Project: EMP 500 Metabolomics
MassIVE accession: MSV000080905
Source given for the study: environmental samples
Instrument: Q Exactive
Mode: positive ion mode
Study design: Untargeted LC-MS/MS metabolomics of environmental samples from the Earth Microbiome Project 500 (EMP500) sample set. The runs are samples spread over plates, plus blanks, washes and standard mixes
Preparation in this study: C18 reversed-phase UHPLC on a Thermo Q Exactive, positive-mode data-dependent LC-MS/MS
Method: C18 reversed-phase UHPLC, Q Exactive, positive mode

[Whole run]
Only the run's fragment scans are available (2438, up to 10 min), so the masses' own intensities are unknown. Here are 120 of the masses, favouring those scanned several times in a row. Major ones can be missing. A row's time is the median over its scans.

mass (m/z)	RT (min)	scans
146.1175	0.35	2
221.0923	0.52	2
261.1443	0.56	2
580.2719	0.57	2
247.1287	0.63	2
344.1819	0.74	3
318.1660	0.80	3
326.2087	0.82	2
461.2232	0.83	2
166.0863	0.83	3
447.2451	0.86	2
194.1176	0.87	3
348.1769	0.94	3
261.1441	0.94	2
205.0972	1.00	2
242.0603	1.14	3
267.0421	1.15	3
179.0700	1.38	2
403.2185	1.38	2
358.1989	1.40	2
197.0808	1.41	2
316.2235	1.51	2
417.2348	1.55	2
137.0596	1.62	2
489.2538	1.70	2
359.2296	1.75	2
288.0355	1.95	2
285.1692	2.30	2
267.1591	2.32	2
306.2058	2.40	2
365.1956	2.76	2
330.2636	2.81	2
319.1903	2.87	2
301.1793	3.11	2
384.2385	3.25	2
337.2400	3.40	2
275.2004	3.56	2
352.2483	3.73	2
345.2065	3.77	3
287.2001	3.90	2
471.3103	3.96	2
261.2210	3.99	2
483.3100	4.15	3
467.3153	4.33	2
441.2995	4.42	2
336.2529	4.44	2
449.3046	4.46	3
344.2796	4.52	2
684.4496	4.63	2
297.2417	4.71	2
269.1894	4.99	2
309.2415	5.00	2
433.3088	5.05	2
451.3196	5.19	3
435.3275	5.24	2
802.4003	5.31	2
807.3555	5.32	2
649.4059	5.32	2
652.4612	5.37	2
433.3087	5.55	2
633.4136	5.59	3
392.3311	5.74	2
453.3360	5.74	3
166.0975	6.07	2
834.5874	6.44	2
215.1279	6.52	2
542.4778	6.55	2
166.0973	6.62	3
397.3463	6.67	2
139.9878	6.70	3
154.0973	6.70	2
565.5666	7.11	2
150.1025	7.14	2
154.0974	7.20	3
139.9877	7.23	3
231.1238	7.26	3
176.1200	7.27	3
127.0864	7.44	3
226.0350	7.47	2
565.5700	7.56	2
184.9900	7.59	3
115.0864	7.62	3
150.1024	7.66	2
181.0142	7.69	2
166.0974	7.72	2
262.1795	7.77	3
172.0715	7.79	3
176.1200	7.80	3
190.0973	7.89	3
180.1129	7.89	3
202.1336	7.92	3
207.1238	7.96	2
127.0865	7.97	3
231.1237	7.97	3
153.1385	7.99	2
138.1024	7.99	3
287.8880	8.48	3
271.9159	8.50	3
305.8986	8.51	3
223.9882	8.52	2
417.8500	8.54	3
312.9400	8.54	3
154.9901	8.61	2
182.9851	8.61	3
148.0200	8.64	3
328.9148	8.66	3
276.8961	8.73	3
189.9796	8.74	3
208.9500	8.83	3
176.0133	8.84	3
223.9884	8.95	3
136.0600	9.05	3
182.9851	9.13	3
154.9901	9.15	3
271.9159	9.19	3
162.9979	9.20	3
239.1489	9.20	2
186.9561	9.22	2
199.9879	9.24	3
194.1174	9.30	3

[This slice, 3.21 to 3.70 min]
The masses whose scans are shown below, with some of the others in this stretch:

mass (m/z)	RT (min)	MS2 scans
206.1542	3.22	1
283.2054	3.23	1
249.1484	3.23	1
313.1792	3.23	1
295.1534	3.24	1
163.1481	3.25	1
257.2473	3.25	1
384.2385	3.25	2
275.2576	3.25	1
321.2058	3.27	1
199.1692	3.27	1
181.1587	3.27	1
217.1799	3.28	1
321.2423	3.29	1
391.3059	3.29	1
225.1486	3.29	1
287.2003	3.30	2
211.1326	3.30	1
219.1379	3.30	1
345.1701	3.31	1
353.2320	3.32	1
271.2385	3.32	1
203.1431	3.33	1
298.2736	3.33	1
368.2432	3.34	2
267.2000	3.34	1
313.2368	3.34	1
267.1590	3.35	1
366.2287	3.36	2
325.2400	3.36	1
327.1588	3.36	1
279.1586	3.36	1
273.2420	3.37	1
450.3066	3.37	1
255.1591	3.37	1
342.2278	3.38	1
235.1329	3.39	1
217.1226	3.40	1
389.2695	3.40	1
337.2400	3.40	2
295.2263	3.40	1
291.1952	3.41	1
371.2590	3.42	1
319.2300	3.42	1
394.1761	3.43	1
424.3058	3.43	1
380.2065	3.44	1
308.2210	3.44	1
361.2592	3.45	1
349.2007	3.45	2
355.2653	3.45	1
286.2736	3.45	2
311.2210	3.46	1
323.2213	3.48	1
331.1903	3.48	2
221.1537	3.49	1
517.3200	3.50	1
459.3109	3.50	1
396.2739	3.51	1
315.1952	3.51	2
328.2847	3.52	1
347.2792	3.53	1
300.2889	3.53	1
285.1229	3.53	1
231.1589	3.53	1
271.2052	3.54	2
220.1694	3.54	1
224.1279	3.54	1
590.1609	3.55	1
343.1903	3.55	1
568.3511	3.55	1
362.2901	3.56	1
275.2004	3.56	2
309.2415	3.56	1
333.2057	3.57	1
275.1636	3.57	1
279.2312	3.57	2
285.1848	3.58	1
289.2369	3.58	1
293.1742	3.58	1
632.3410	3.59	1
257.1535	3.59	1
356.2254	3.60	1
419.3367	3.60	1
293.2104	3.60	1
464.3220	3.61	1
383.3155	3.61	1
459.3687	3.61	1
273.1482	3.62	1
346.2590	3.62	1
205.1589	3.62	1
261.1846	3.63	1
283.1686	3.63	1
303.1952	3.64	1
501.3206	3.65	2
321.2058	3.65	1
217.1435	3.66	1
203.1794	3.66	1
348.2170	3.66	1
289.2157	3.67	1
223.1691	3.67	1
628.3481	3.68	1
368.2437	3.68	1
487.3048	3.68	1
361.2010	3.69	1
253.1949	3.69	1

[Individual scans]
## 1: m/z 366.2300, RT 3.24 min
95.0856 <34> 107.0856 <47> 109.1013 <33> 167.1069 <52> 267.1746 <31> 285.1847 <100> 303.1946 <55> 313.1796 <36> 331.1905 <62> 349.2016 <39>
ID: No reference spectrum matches. No formula scored well. By mass alone: 109.1013 C8H13+, 107.0856 C8H11+, 95.0856 C7H11+.

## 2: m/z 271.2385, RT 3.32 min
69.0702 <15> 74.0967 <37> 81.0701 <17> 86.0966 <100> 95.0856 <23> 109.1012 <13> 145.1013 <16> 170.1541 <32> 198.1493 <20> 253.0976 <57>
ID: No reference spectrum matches. No formula scored well. By mass alone: 109.1012 C8H13+, 95.0856 C7H11+, 86.0966 C5H12N+, 81.0701 C6H9+, 74.0967 C4H12N+, 69.0702 C5H9+. Possible markers: 86.0966 (leucine or isoleucine immonium).

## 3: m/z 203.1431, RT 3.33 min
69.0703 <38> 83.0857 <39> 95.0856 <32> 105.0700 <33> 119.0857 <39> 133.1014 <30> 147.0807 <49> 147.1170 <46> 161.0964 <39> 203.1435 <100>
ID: Composition C14H19O+; not identified further. Confidence 1.00.
Fragment ions: 203.1435 = precursor; 161.0964 = C11H13O+ loss of C3H6; 147.0807 = C10H11O+ loss of C4H8; 119.0857 = C9H11+ loss of C5H8O; 105.0700 = C8H9+ loss of C6H10O; 95.0856 = C7H11+; 83.0857 = C6H11+; 69.0703 = C5H9+

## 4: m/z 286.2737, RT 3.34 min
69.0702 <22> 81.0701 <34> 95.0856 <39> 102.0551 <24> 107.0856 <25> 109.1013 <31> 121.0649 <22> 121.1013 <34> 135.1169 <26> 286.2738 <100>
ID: Composition C17H36NO2+; not identified further. Confidence 0.96.
Fragment ions: 286.2738 = precursor; 109.1013 = C8H13+; 107.0856 = C8H11+; 95.0856 = C7H11+; 81.0701 = C6H9+; 69.0702 = C5H9+

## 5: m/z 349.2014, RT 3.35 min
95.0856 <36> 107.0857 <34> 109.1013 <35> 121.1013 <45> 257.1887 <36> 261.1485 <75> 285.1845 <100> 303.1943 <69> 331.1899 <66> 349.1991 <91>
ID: Composition C20H29O5+; not identified further. Confidence 0.99.
Fragment ions: 349.1991 = precursor; 331.1899 = C20H27O4+ loss of H2O; 303.1943 = C19H27O3+ loss of CH2O2; 285.1845 = C19H25O2+ loss of CH2O2 + H2O; 261.1485 = C16H21O3+ loss of C4H8O2; 257.1887 = C18H25O+ loss of C2H4O4; 109.1013 = C8H13+; 107.0857 = C8H11+; 95.0856 = C7H11+

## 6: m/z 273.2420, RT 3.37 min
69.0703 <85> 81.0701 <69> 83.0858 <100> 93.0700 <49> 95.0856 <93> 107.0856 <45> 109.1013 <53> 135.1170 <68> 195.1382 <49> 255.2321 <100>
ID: Likely formula C16H32O3 ([M+H]+, ion C16H33O3+). Confidence 0.97. Class: Fatty Acyls.
Fragment ions: 255.2321 = C16H31O2+ loss of H2O; 109.1013 = C8H13+; 107.0856 = C8H11+; 95.0856 = C7H11+; 93.0700 = C7H9+; 83.0858 = C6H11+; 81.0701 = C6H9+; 69.0703 = C5H9+

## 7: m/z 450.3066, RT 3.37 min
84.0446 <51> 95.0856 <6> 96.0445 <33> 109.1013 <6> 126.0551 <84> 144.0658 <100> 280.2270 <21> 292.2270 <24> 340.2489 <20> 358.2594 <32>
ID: Likely formula C22H43NO8 ([M+H]+, ion C22H44NO8+). Confidence 0.97. Class: Organooxygen compounds.
Fragment ions: 358.2594 = C19H36NO5+ loss of C3H8O3; 340.2489 = C19H34NO4+; 144.0658 = C6H10NO3+; 126.0551 = C6H8NO2+; 109.1013 = C8H13+; 96.0445 = C5H6NO+; 95.0856 = C7H11+; 84.0446 = C4H6NO+
Possible structures for C22H43NO8 [M+H]+ (probability): CCCCCCCCCCCCC(=O)NC1C(OCC(O)CO)OC(CO)C(O)C1O (in silico): 0.11; other: 0.89

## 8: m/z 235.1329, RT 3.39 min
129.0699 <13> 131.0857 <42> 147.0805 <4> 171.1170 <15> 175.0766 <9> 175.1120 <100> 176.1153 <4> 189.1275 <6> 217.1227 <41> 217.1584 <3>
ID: Likely formula C14H18O3 ([M+H]+, ion C14H19O3+). Confidence 0.85.
Fragment ions: 217.1227 = C14H17O2+ loss of H2O; 189.1275 = C13H17O+ loss of CH2O2; 175.1120 = C12H15O+ loss of C2H4O2; 171.1170 = C13H15+ loss of CH2O2 + H2O; 147.0805 = C10H11O+ loss of C4H8O2; 131.0857 = C10H11+; 129.0699 = C10H9+

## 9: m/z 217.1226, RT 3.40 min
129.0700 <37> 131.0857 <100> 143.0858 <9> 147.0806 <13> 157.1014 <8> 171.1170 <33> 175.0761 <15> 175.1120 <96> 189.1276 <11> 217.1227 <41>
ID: Elutes with scan 8, and the two masses fit one molecule, C14H18O3, as [M+H]+ there and [M+H-H2O]+ here. The ion is then C14H17O2+.
Fragment ions: 217.1227 = precursor; 189.1276 = C13H17O+ loss of CO; 175.1120 = C12H15O+ loss of C2H2O; 175.0761 = C11H11O2+ loss of C3H6; 171.1170 = C13H15+ loss of CH2O2; 157.1014 = C12H13+ loss of C2H4O2; 147.0806 = C10H11O+ loss of C4H6O; 143.0858 = C11H11+ loss of C3H6O2; 131.0857 = C10H11+ loss of C4H6O2; 129.0700 = C10H9+ loss of C4H8O2

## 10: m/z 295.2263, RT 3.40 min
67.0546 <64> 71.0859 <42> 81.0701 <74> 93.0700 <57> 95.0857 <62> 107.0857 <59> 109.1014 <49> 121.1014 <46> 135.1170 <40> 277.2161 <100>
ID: Composition C18H31O3+; not identified further. Confidence 1.00.
Fragment ions: 277.2161 = C18H29O2+ loss of H2O; 109.1014 = C8H13+; 107.0857 = C8H11+; 95.0857 = C7H11+; 93.0700 = C7H9+; 81.0701 = C6H9+; 71.0859 = C5H11+; 67.0546 = C5H7+

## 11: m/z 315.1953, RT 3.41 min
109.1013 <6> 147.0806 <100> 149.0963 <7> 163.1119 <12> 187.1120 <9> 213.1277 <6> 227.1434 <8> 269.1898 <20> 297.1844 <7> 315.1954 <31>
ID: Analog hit: 7-hydroxy-1,4a-dimethyl-9-oxo-7-propan-2-yl-2,3,4,4b,5,6,10,10a-octahydrophenanthrene-1-carboxylic acid | CC(C)C1(O)C=C2C(=O)CC3C(C)(C(=O)O)CCCC3(C)C2CC1 | [M+H-H2O]+ | delta -2.0157 | -H2. Ion formula C20H27O3+. Treat the relationship as a lead only.
Fragment ions: 315.1954 = precursor; 297.1844 = C20H25O2+ loss of H2O; 269.1898 = C19H25O+ loss of CH2O2; 227.1434 = C16H19O+ loss of C4H8O2; 213.1277 = C15H17O+; 187.1120 = C13H15O+; 163.1119 = C11H15O+; 149.0963 = C10H13O+; 147.0806 = C10H11O+; 109.1013 = C8H13+

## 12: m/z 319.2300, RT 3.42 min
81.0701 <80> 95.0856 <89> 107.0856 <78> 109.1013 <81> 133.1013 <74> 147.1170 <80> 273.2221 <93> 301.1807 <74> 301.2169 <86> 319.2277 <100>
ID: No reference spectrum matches. No formula scored well. By mass alone: 109.1013 C8H13+, 107.0856 C8H11+, 95.0856 C7H11+, 81.0701 C6H9+.

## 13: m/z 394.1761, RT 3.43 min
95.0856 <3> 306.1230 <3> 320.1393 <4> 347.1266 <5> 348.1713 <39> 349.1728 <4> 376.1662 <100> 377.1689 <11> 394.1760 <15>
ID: Likely formula C22H23N3O4 ([M+H]+, ion C22H24N3O4+). Confidence 0.94.
Fragment ions: 394.1760 = precursor; 376.1662 = C22H22N3O3+ loss of H2O; 348.1713 = C21H22N3O2+ loss of CH2O2

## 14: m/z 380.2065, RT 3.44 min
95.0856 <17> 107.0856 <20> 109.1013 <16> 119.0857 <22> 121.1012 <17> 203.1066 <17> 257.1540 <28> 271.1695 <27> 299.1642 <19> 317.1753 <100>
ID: Likely formula C20H26O6 ([M+NH4]+, ion C20H30NO6+). Confidence 0.99.
Fragment ions: 317.1753 = C19H25O4+ loss of CH5NO2; 299.1642 = C19H23O3+; 271.1695 = C18H23O2+; 257.1540 = C17H21O2+; 203.1066 = C13H15O2+; 119.0857 = C9H11+; 109.1013 = C8H13+; 107.0856 = C8H11+; 95.0856 = C7H11+
Possible structures for C20H26O6 [M+NH4]+ (probability): gibberellin A25, C=C1CC23CC1CCC2C1(C(=O)O)CCCC(C)(C(=O)O)C1C3C(=O)O: 0.24; other: 0.76

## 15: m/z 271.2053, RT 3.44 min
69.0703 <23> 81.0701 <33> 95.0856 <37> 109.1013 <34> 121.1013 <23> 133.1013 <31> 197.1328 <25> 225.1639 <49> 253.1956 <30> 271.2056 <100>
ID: Composition C19H27O+; not identified further. Confidence 1.00. Class: Steroids and steroid derivatives.
Fragment ions: 271.2056 = precursor; 253.1956 = C19H25+ loss of H2O; 225.1639 = C17H21+ loss of C2H6O; 197.1328 = C15H17+ loss of C4H10O; 109.1013 = C8H13+; 95.0856 = C7H11+; 81.0701 = C6H9+; 69.0703 = C5H9+

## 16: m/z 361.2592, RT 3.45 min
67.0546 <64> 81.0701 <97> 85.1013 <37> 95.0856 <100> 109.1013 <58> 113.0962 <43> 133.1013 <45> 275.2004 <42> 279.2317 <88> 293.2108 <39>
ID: Likely formula C19H36O6 ([M+H]+, ion C19H37O6+). Confidence 0.96.
Fragment ions: 293.2108 = C18H29O3+; 279.2317 = C18H31O2+; 275.2004 = C18H27O2+; 113.0962 = C7H13O+; 109.1013 = C8H13+; 95.0856 = C7H11+; 85.1013 = C6H13+; 81.0701 = C6H9+; 67.0546 = C5H7+

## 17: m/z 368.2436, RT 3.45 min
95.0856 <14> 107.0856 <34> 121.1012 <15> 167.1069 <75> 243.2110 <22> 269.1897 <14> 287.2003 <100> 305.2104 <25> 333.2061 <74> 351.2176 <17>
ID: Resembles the [M+NH4]+ spectrum of 9-hydroxy-7-(2-hydroxypropan-2-yl)-1,4a-dimethyl-2,3,4,9,10,10a-hexahydrophenanthrene-1-carboxylic acid (CC(C)(O)c1ccc2c(c1)C(O)CC1C(C)(C(=O)O)CCCC21C, m/z 350.2326); the precursor differs by +H2O. That gives C20H34NO5+. Treat the relationship as a lead only.
Fragment ions: 351.2176 = C20H31O5+ loss of NH3; 333.2061 = C20H29O4+ loss of H2O + NH3; 305.2104 = C19H29O3+ loss of CH5NO2; 287.2003 = C19H27O2+; 269.1897 = C19H25O+; 243.2110 = C18H27+; 167.1069 = C10H15O2+; 107.0856 = C8H11+; 95.0856 = C7H11+

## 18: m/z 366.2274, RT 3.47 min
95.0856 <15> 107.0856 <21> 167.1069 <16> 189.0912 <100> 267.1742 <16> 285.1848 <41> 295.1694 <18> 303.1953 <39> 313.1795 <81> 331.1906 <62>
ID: Composition C20H32NO5+; not identified further. Confidence 1.00.
Fragment ions: 331.1906 = C20H27O4+ loss of H2O + NH3; 313.1795 = C20H25O3+ loss of 2 H2O + NH3; 303.1953 = C19H27O3+ loss of CH5NO2; 295.1694 = C20H23O2+; 285.1848 = C19H25O2+; 267.1742 = C19H23O+; 189.0912 = C12H13O2+; 167.1069 = C10H15O2+; 107.0856 = C8H11+; 95.0856 = C7H11+

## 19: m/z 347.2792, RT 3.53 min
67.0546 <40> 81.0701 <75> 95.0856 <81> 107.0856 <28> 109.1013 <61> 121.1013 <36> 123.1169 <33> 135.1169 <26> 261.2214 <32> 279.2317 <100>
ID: Likely formula C19H38O5 ([M+H]+, ion C19H39O5+). Confidence 0.97. Class: Fatty Acyls.
Fragment ions: 279.2317 = C18H31O2+; 261.2214 = C18H29O+; 123.1169 = C9H15+; 109.1013 = C8H13+; 107.0856 = C8H11+; 95.0856 = C7H11+; 81.0701 = C6H9+; 67.0546 = C5H7+
Possible structures for C19H38O5 [M+H]+ (probability): methyl 9,10,18-trihydroxyoctadecanoate, COC(=O)CCCCCCCC(O)C(O)CCCCCCCCO: 0.04; 9,18-dihydroxy-10-methoxyoctadecanoic acid, COC(CCCCCCCCO)C(O)CCCCCCCC(=O)O: 0.04; 10,18-dihydroxy-9-methoxyoctadecanoic acid, COC(CCCCCCCC(=O)O)C(O)CCCCCCCCO: 0.04; other: 0.88

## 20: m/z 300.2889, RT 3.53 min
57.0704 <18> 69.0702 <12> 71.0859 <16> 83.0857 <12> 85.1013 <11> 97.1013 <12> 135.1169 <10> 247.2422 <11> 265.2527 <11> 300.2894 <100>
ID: Composition C18H38NO2+; not identified further. Confidence 1.00.
Fragment ions: 300.2894 = precursor; 265.2527 = C18H33O+ loss of H2O + NH3; 247.2422 = C18H31+ loss of 2 H2O + NH3; 97.1013 = C7H13+; 85.1013 = C6H13+; 83.0857 = C6H11+; 71.0859 = C5H11+; 69.0702 = C5H9+; 57.0704 = C4H9+

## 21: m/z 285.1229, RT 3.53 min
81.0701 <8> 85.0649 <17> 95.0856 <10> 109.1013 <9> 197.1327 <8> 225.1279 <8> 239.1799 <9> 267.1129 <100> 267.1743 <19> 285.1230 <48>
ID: Likely formula C16H16N2O3 ([M+H]+, ion C16H17N2O3+). Confidence 0.83.
Fragment ions: 285.1230 = precursor; 267.1129 = C16H15N2O2+ loss of H2O; 197.1327 = C15H17+ loss of CN2O3; 109.1013 = C8H13+; 95.0856 = C7H11+; 85.0649 = C5H9O+; 81.0701 = C6H9+
Possible structures for C16H16N2O3 [M+H]+ (probability): CC(C)Cc1nc(C(=O)O)c(-c2c[nH]c3ccccc23)o1: 0.43; other: 0.57

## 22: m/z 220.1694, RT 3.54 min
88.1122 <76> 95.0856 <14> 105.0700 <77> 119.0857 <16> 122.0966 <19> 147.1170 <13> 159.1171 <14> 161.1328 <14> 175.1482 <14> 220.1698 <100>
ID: Likely formula C14H21NO ([M+H]+, ion C14H22NO+). Confidence 0.98.
Fragment ions: 220.1698 = precursor; 175.1482 = C13H19+ loss of CH3NO; 161.1328 = C12H17+ loss of C2H5NO; 122.0966 = C8H12N+ loss of C6H10O; 119.0857 = C9H11+; 105.0700 = C8H9+; 95.0856 = C7H11+; 88.1122 = C5H14N+
Possible structures for C14H21NO [M+H]+ (probability): CCC(C)CNC(=O)Cc1ccc(C)cc1 (in silico): 0.06; N-pentyl-3-phenylpropanamide, CCCCCNC(=O)CCc1ccccc1: 0.04; other: 0.90

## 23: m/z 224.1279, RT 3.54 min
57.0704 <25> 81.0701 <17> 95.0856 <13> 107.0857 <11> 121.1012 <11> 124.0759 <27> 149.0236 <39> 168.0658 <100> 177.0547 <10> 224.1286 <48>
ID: Ion formula probably C12H18NO3+. Confidence 0.80.
Fragment ions: 224.1286 = precursor; 168.0658 = C8H10NO3+ loss of C4H8; 124.0759 = C7H10NO+; 107.0857 = C8H11+; 95.0856 = C7H11+; 81.0701 = C6H9+; 57.0704 = C4H9+

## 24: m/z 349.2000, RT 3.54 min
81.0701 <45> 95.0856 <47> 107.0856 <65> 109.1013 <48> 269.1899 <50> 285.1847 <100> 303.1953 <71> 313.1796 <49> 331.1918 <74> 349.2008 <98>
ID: Likely formula C20H28O5 ([M+H]+, ion C20H29O5+). Confidence 0.89.
Fragment ions: 349.2008 = precursor; 331.1918 = C20H27O4+ loss of H2O; 313.1796 = C20H25O3+ loss of 2 H2O; 303.1953 = C19H27O3+ loss of CH2O2; 285.1847 = C19H25O2+ loss of CH2O2 + H2O; 269.1899 = C19H25O+ loss of CH4O4; 109.1013 = C8H13+; 107.0856 = C8H11+; 95.0856 = C7H11+; 81.0701 = C6H9+

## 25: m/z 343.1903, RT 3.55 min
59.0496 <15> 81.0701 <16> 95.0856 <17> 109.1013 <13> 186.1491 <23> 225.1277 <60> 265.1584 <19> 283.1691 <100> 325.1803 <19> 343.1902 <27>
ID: Composition C21H27O4+; not identified further. Confidence 1.00. Class: Prenol lipids.
Fragment ions: 343.1902 = precursor; 325.1803 = C21H25O3+ loss of H2O; 283.1691 = C19H23O2+ loss of C2H4O2; 265.1584 = C19H21O+ loss of C2H6O3; 225.1277 = C16H17O+; 109.1013 = C8H13+; 95.0856 = C7H11+; 81.0701 = C6H9+; 59.0496 = C3H7O+

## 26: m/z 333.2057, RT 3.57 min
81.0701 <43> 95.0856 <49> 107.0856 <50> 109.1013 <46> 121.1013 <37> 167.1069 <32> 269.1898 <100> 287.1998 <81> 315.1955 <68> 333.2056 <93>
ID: Composition C20H29O4+; not identified further. Confidence 1.00.
Fragment ions: 333.2056 = precursor; 315.1955 = C20H27O3+ loss of H2O; 287.1998 = C19H27O2+ loss of CH2O2; 269.1898 = C19H25O+ loss of CH2O2 + H2O; 167.1069 = C10H15O2+; 109.1013 = C8H13+; 107.0856 = C8H11+; 95.0856 = C7H11+; 81.0701 = C6H9+

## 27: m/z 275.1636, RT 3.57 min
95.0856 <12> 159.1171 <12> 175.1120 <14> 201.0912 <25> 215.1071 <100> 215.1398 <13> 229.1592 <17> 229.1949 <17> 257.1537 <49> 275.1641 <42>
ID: Composition C17H23O3+; not identified further. Confidence 1.00.
Fragment ions: 275.1641 = precursor; 257.1537 = C17H21O2+ loss of H2O; 229.1592 = C16H21O+ loss of CH2O2; 215.1071 = C14H15O2+ loss of C3H8O; 201.0912 = C13H13O2+ loss of C4H10O; 175.1120 = C12H15O+; 95.0856 = C7H11+

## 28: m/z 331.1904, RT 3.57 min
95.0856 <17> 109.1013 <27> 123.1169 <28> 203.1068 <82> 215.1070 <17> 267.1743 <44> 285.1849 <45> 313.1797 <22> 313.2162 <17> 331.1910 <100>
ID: Ion formula probably C20H27O4+. This scan alone may not settle the call. Confidence 0.88.
Fragment ions: 331.1910 = precursor; 313.1797 = C20H25O3+ loss of H2O; 285.1849 = C19H25O2+ loss of CH2O2; 267.1743 = C19H23O+ loss of CH2O2 + H2O; 215.1070 = C14H15O2+; 203.1068 = C13H15O2+; 123.1169 = C9H15+; 109.1013 = C8H13+; 95.0856 = C7H11+

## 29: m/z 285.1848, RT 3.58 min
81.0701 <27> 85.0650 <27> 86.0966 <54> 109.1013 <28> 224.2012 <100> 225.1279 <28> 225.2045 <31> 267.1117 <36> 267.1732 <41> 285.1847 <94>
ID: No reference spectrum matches. No formula scored well. By mass alone: 109.1013 C8H13+, 86.0966 C5H12N+, 85.0650 C5H9O+, 81.0701 C6H9+. Possible markers: 86.0966 (leucine or isoleucine immonium).

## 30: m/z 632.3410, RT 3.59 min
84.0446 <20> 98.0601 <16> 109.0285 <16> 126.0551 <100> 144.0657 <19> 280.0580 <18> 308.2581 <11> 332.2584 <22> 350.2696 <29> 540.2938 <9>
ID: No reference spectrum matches. Candidate ion formulas, none certain: C32H51NNaO10+ 0.12. By mass alone: 144.0657 C6H10NO3+, 126.0551 C6H8NO2+, 109.0285 C6H5O2+, 84.0446 C4H6NO+. Possible markers: 84.0446 (glutamate or glutamine fragment).

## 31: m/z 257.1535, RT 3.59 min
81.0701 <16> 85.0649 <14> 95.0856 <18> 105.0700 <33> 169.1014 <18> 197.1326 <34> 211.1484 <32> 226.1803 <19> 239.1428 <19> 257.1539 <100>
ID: Composition C17H21O2+; not identified further. Confidence 1.00.
Fragment ions: 257.1539 = precursor; 239.1428 = C17H19O+ loss of H2O; 211.1484 = C16H19+ loss of CH2O2; 197.1326 = C15H17+ loss of C2H4O2; 169.1014 = C13H13+ loss of C4H8O2; 105.0700 = C8H9+; 95.0856 = C7H11+; 85.0649 = C5H9O+; 81.0701 = C6H9+

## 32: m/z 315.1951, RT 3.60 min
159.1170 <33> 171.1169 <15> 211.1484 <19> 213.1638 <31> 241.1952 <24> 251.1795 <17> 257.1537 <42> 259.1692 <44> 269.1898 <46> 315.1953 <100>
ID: Composition C20H27O3+; not identified further. Confidence 1.00.
Fragment ions: 315.1953 = precursor; 269.1898 = C19H25O+ loss of CH2O2; 259.1692 = C17H23O2+ loss of C3H4O; 257.1537 = C17H21O2+ loss of C3H6O; 251.1795 = C19H23+ loss of CH2O2 + H2O; 241.1952 = C18H25+ loss of C2H2O3; 213.1638 = C16H21+; 211.1484 = C16H19+; 171.1169 = C13H15+

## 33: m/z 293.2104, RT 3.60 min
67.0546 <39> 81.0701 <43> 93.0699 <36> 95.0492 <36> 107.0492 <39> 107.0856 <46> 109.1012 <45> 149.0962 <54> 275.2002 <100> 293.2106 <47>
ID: Composition C18H29O3+; not identified further. Confidence 1.00. Class: Fatty Acyls.
Fragment ions: 293.2106 = precursor; 275.2002 = C18H27O2+ loss of H2O; 149.0962 = C10H13O+; 109.1012 = C8H13+; 107.0856 = C8H11+; 107.0492 = C7H7O+; 95.0492 = C6H7O+; 93.0699 = C7H9+; 81.0701 = C6H9+; 67.0546 = C5H7+

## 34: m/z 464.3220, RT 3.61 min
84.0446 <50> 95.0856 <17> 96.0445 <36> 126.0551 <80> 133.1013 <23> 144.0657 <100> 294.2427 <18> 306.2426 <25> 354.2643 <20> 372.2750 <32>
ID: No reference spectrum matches. Candidate ion formulas, none certain: C23H46NO8+ 0.63. Under C23H46NO8+: peaks explained: 372.2750 C20H38NO5+, 354.2643 C20H36NO4+, 95.0856 C7H11+.

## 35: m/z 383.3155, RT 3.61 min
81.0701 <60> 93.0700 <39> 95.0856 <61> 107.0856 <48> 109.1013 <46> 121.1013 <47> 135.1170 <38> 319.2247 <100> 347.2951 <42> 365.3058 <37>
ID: Ion formula probably C23H43O4+. Confidence 0.73.
Fragment ions: 365.3058 = C23H41O3+ loss of H2O; 347.2951 = C23H39O2+ loss of 2 H2O; 109.1013 = C8H13+; 107.0856 = C8H11+; 95.0856 = C7H11+; 93.0700 = C7H9+; 81.0701 = C6H9+

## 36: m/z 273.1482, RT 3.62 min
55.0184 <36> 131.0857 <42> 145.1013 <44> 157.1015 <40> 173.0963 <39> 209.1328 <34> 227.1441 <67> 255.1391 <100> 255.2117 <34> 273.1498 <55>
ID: Composition C17H21O3+; not identified further. Confidence 1.00.
Fragment ions: 273.1498 = precursor; 255.1391 = C17H19O2+ loss of H2O; 227.1441 = C16H19O+ loss of CH2O2; 209.1328 = C16H17+ loss of CH2O2 + H2O; 173.0963 = C12H13O+; 157.1015 = C12H13+; 131.0857 = C10H11+; 55.0184 = C3H3O+

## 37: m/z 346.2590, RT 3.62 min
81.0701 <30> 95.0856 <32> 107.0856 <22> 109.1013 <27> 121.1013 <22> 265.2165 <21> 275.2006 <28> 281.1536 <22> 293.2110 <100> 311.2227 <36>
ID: Likely formula C18H32O5 ([M+NH4]+, ion C18H36NO5+). Confidence 0.92.
Fragment ions: 311.2227 = C18H31O4+ loss of H2O + NH3; 293.2110 = C18H29O3+ loss of 2 H2O + NH3; 275.2006 = C18H27O2+; 265.2165 = C17H29O2+; 109.1013 = C8H13+; 107.0856 = C8H11+; 95.0856 = C7H11+; 81.0701 = C6H9+

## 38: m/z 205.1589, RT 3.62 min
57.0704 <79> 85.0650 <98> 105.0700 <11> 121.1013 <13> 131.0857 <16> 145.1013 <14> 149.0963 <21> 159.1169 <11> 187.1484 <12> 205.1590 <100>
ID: Composition C14H21O+; not identified further. Confidence 1.00.
Fragment ions: 205.1590 = precursor; 187.1484 = C14H19+ loss of H2O; 149.0963 = C10H13O+ loss of C4H8; 131.0857 = C10H11+ loss of C4H10O; 105.0700 = C8H9+; 85.0650 = C5H9O+; 57.0704 = C4H9+

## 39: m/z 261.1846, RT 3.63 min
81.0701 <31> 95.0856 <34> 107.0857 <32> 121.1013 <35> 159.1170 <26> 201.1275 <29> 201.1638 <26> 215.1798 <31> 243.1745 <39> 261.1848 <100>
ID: Composition C17H25O2+; not identified further. Confidence 0.99.
Fragment ions: 261.1848 = precursor; 243.1745 = C17H23O+ loss of H2O; 215.1798 = C16H23+ loss of CH2O2; 201.1638 = C15H21+ loss of C2H4O2; 201.1275 = C14H17O+ loss of C3H8O; 107.0857 = C8H11+; 95.0856 = C7H11+; 81.0701 = C6H9+

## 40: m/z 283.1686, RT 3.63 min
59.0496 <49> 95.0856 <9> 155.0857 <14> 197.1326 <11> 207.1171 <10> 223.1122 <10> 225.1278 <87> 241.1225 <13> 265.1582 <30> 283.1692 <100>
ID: Composition C19H23O2+; not identified further. Confidence 1.00.
Fragment ions: 283.1692 = precursor; 265.1582 = C19H21O+ loss of H2O; 241.1225 = C16H17O2+ loss of C3H6; 225.1278 = C16H17O+ loss of C3H6O; 223.1122 = C16H15O+ loss of C3H8O; 207.1171 = C16H15+ loss of C3H8O2; 197.1326 = C15H17+ loss of C4H6O2; 155.0857 = C12H11+; 95.0856 = C7H11+; 59.0496 = C3H7O+

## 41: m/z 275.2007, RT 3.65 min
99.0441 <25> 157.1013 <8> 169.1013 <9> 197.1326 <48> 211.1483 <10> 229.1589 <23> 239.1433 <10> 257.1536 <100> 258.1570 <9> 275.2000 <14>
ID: Composition C18H27O2+; not identified further.

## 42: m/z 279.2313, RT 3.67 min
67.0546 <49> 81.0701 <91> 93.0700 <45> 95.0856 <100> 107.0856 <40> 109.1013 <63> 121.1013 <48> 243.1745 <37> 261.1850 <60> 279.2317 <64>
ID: [M+H]+ of C18H30O2. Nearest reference: FA 18:3; the fit is partial. Belongs to fatty acid.
Fragment ions: 279.2317 = precursor; 109.1013 = C8H13+; 107.0856 = C8H11+; 95.0856 = C7H11+; 93.0700 = C7H9+; 81.0701 = C6H9+; 67.0546 = C5H7+

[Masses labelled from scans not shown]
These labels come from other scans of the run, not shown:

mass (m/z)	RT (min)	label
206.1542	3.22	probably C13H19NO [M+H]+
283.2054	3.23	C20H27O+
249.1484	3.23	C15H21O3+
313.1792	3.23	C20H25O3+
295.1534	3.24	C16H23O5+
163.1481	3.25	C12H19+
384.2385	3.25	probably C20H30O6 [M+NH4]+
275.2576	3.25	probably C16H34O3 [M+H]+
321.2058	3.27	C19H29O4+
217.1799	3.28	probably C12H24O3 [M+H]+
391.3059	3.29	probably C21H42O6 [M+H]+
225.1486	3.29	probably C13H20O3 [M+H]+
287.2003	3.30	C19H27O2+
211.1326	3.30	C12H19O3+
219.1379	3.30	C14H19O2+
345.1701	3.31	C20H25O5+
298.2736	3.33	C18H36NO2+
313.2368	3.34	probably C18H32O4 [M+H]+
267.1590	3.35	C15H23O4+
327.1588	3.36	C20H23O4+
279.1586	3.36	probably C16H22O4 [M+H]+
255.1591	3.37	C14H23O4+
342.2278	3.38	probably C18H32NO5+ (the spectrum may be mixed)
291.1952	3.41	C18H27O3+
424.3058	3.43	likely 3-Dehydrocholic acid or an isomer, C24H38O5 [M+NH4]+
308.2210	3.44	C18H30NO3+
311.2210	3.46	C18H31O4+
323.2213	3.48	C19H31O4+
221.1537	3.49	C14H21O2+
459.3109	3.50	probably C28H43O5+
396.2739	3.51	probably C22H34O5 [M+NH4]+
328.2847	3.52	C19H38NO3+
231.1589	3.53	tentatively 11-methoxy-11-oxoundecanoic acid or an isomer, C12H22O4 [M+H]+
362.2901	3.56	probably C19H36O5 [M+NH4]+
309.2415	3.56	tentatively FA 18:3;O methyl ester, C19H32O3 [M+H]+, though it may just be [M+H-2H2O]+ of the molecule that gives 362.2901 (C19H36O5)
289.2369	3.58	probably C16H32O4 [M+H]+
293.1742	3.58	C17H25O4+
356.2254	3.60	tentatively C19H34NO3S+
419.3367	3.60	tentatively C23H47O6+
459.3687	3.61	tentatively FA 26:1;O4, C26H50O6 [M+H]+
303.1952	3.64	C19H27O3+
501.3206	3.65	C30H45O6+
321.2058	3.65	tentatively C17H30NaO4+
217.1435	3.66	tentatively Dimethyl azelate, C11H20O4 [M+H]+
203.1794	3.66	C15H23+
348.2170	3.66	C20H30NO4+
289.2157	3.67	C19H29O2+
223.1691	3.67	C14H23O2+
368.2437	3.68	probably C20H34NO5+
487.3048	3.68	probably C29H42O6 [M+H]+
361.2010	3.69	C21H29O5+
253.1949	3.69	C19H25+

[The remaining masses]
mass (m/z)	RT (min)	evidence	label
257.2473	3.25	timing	probably [M+H-H2O]+ of the molecule that gives 275.2576 (C16H34O3)
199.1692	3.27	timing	probably [M+H-H2O]+ of the molecule that gives 217.1799 (C12H24O3)
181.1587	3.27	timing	probably [M+H-2H2O]+ of the molecule that gives 217.1799 (C12H24O3)
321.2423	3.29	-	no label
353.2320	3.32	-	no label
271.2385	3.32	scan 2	no label
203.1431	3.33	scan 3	C14H19O+
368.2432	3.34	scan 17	C20H34NO5+
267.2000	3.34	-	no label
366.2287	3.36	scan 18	C20H32NO5+
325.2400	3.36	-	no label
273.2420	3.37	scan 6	probably C16H32O3 [M+H]+
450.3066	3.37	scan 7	probably C22H43NO8 [M+H]+
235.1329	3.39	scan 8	probably C14H18O3 [M+H]+
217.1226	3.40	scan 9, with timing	probably [M+H-H2O]+ of the molecule that gives 235.1329 (C14H18O3)
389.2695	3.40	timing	probably [M+H-H2O]+ of the molecule that gives 424.3058 (likely 3-Dehydrocholic acid or an isomer)
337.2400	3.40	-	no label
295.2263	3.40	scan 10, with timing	probably [M+H-H2O]+ of the molecule that gives 313.2368 (C18H32O4)
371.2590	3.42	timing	probably [M+H-2H2O]+ of the molecule that gives 424.3058 (likely 3-Dehydrocholic acid or an isomer)
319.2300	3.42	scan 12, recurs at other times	no label (perhaps background, or a peak's tail)
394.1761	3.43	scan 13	probably C22H23N3O4 [M+H]+
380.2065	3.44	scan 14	probably C20H26O6 [M+NH4]+
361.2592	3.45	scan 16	probably C19H36O6 [M+H]+
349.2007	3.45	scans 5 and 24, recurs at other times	probably C20H28O5 [M+H]+ (perhaps background, or a peak's tail)
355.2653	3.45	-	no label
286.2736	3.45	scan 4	C17H36NO2+
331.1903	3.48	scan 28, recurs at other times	tentatively C20H27O4+ (perhaps background, or a peak's tail)
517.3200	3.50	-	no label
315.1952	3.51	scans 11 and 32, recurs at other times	C20H27O3+ (perhaps background, or a peak's tail)
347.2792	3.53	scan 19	probably C19H38O5 [M+H]+
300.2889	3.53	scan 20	C18H38NO2+
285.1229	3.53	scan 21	probably C16H16N2O3 [M+H]+
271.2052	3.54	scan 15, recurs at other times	C19H27O+ (perhaps background, or a peak's tail)
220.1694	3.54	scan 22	probably C14H21NO [M+H]+
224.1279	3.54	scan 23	tentatively C12H18NO3+
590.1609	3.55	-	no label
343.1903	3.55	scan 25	C21H27O4+
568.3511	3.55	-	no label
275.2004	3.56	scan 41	probably C18H27O2+
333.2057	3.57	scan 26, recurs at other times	C20H29O4+ (perhaps background, or a peak's tail)
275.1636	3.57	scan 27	C17H23O3+
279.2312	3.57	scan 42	tentatively FA 18:3 or an isomer, C18H30O2 [M+H]+
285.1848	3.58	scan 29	no label
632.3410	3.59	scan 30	no label
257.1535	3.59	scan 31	C17H21O2+
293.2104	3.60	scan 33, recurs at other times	C18H29O3+ (perhaps background, or a peak's tail)
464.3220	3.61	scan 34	no label
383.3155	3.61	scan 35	tentatively C23H43O4+
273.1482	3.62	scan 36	C17H21O3+
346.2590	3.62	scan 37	probably C18H32O5 [M+NH4]+
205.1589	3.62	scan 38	C14H21O+
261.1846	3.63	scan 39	C17H25O2+
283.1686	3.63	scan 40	C19H23O2+
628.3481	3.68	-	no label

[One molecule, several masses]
- At 3.25 min, 2 masses probably come from one molecule, C16H34O3: 275.2576 [M+H]+ and 257.2473 [M+H-H2O]+.
- At 3.28 min, 3 masses probably come from one molecule, C12H24O3: 217.1799 [M+H]+, 199.1692 [M+H-H2O]+ and 181.1587 [M+H-2H2O]+.
- At 3.34 min, 2 masses probably come from one molecule, C18H32O4: 313.2368 [M+H]+ and 295.2263 [M+H-H2O]+.
- At 3.39 min, 2 masses probably come from one molecule, C14H18O3: 235.1329 [M+H]+ and 217.1226 [M+H-H2O]+.
- At 3.43 min, 3 masses probably come from one molecule, likely 3-Dehydrocholic acid or an isomer (C24H38O5): 424.3058 [M+NH4]+, 389.2695 [M+H-H2O]+ and 371.2590 [M+H-2H2O]+.